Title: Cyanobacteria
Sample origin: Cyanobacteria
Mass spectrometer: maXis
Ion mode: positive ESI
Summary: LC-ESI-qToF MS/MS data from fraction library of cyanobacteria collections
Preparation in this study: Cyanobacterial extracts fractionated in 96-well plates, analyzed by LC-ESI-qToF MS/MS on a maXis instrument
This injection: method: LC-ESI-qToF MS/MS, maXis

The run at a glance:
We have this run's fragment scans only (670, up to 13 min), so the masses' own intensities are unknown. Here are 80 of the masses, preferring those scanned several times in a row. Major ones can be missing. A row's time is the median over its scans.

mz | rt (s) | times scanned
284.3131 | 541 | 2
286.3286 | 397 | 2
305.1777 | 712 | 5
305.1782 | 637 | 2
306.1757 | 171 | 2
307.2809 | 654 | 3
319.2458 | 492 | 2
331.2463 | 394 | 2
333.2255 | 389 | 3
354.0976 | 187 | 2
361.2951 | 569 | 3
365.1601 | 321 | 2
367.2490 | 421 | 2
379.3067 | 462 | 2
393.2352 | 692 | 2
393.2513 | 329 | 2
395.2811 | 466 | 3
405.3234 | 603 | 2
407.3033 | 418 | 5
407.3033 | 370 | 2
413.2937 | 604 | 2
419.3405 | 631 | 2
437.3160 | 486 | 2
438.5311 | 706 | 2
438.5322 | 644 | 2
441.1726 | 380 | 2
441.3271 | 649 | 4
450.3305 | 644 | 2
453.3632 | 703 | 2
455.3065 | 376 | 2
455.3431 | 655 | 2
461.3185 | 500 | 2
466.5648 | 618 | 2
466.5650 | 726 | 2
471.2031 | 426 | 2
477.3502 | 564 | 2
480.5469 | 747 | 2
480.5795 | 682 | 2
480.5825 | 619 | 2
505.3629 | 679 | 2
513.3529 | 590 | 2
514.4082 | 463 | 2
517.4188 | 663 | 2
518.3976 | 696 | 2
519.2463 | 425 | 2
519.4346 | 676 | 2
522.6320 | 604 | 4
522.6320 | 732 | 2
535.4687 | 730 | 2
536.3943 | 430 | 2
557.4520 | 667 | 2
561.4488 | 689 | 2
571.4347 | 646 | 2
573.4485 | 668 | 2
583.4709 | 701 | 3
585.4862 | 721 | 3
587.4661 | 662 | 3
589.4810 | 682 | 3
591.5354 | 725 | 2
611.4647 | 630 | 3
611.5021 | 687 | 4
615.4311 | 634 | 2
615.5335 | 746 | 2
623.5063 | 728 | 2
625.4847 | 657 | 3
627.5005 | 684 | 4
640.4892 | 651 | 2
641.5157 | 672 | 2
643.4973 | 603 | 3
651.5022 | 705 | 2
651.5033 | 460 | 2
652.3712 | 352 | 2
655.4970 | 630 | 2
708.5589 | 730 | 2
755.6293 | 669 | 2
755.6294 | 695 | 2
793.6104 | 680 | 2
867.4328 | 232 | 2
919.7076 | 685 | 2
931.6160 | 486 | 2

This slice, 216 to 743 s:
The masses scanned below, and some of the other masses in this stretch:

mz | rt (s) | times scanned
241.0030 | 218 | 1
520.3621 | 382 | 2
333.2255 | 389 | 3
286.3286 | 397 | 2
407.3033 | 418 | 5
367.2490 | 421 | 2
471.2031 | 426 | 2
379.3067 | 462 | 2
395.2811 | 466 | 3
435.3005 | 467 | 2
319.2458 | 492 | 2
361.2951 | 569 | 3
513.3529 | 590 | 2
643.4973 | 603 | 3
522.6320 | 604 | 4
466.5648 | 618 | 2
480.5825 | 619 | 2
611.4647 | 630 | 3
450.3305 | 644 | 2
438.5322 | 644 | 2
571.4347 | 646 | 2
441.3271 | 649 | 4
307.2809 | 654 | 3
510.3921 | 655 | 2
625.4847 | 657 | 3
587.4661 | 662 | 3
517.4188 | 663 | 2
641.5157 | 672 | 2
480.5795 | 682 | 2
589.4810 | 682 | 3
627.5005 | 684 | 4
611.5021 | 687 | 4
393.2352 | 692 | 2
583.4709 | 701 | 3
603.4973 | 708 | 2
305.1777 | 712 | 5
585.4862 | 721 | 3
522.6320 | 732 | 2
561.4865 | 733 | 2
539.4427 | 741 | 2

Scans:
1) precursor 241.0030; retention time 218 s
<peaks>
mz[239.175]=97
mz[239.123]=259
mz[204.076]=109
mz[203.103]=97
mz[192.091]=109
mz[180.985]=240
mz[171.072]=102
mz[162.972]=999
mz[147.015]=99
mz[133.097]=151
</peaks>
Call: Reads as inorganic or metal-containing ion. This scan alone may not settle the call. Estimated probability 0.61.

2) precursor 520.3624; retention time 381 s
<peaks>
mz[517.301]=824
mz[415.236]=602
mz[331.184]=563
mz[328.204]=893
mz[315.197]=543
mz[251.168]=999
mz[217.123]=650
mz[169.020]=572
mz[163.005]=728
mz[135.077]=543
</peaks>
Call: Best ion formula, uncertain: C30H50NO6+.

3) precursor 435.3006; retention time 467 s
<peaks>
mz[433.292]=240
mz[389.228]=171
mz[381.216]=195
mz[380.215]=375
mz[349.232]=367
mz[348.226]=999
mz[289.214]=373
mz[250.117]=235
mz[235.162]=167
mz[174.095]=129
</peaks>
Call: Best ion formula, uncertain: C23H44KN2O3+. Another ion of the same compound would help confirm this.

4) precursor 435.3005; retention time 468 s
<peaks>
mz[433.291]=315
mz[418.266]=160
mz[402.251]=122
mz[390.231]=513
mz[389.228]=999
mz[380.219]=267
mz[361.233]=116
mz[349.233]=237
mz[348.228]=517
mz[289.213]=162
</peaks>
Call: Best ion formula, uncertain: C23H44KN2O3+. Another ion of the same compound would help confirm this. Estimated probability 0.62.
Annotated peaks: 348.228 C19H35KNO2+ (loss of C4H9NO)

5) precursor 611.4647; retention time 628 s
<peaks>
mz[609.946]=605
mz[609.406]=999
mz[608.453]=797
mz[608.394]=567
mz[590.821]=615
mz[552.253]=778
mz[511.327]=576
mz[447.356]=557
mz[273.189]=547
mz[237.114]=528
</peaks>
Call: Best ion formula, uncertain: C39H63O5+. This scan alone may not settle the call.

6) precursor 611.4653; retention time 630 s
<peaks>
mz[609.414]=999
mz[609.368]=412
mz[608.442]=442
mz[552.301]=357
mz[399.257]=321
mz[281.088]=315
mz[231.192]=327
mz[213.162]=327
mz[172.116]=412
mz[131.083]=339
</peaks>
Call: Best ion formula, uncertain: C39H63O5+. This scan alone may not settle the call.

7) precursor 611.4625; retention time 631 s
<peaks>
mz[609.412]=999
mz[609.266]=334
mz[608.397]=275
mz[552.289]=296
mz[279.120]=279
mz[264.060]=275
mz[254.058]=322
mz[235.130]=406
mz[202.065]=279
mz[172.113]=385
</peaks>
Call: Best ion formula, uncertain: C39H63O5+. This scan alone may not settle the call.

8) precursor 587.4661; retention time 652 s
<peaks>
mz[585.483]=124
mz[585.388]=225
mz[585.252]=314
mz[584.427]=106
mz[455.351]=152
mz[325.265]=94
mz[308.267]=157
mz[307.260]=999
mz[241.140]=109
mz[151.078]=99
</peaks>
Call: Best ion formula, uncertain: C37H63O5+. This scan alone may not settle the call. Estimated probability 0.75.
Annotated peaks: 307.260 C20H35O2+; 455.351 C30H47O3+ (loss of C7H16O2)

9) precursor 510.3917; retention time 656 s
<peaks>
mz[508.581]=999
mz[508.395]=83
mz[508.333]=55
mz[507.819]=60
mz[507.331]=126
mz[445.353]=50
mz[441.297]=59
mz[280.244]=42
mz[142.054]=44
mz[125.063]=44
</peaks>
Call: Best ion formula, uncertain: C26H57NO6P+.

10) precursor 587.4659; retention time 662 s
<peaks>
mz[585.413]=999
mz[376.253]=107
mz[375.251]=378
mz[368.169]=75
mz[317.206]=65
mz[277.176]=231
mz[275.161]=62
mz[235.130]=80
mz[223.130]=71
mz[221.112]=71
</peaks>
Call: Best ion formula, uncertain: C35H64NaO5+. Another ion of the same compound would help confirm this.

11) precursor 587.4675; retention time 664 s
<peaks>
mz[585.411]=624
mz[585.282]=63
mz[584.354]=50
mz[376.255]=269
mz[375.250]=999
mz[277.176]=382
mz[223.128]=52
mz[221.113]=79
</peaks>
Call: Best ion formula, uncertain: C35H64NaO5+. Another ion of the same compound would help confirm this. Estimated probability 0.71.
Annotated peaks: 221.113 C11H18NaO3+; 223.128 C11H20NaO3+; 277.176 C15H26NaO3+; 375.250 C21H36NaO4+

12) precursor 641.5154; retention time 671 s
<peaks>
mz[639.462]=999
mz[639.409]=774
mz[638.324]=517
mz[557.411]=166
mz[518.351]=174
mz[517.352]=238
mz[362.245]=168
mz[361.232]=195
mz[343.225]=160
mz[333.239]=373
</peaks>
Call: Best ion formula, uncertain: C41H69O5+.

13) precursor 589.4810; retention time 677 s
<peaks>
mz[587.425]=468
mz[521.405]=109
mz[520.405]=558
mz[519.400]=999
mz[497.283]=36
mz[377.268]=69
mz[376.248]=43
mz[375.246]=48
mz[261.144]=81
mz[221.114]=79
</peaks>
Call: Best ion formula, uncertain: C35H66NaO5+. Another ion of the same compound would help confirm this. Estimated probability 0.51.
Annotated peaks: 221.114 C11H18NaO3+; 261.144 C14H22NaO3+; 377.268 C21H38NaO4+; 519.400 C30H56NaO5+ (loss of C5H10)

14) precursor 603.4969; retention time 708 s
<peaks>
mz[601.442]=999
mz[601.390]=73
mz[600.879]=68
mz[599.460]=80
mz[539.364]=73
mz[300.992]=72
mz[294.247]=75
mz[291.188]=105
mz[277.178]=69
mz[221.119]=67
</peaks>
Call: Best ion formula, uncertain: C38H67O5+.

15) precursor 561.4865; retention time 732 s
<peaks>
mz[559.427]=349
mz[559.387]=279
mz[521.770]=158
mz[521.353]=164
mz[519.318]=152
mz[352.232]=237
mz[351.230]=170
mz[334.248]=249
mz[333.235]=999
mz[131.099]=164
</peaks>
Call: Best ion formula, uncertain: C34H66NaO4+. Another ion of the same compound would help confirm this.

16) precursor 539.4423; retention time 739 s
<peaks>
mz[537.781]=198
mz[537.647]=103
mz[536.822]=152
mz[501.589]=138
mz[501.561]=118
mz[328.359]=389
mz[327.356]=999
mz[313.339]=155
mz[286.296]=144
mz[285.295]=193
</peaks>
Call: Best ion formula, uncertain: C34H60NaO3+. Another ion of the same compound would help confirm this. Some main peaks are unassigned, so the spectrum may be mixed.

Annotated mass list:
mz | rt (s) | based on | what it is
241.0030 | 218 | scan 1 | probably an inorganic or metal-containing ion
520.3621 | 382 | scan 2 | tentatively C30H50NO6+
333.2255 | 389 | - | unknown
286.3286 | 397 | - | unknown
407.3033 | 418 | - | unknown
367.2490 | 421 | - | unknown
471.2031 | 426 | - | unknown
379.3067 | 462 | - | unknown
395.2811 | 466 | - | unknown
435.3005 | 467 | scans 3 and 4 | tentatively C23H44KN2O3+
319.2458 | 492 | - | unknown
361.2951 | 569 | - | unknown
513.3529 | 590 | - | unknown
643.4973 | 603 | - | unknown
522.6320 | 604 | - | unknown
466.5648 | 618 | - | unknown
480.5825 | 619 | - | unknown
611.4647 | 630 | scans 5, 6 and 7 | tentatively C39H63O5+
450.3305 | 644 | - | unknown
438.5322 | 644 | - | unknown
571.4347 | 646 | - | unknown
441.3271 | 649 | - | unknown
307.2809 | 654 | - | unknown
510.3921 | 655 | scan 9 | tentatively C26H57NO6P+
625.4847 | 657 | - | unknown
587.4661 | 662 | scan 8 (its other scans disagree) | tentatively C37H63O5+
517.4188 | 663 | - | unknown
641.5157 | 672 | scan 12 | tentatively C41H69O5+
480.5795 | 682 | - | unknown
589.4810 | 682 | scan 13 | tentatively C35H66NaO5+
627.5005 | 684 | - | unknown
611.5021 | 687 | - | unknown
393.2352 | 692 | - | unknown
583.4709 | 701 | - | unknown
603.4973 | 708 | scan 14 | tentatively C38H67O5+
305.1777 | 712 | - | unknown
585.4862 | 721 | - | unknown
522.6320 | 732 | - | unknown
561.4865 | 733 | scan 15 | tentatively C34H66NaO4+
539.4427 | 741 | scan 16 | tentatively C34H60NaO3+ (the spectrum may be mixed)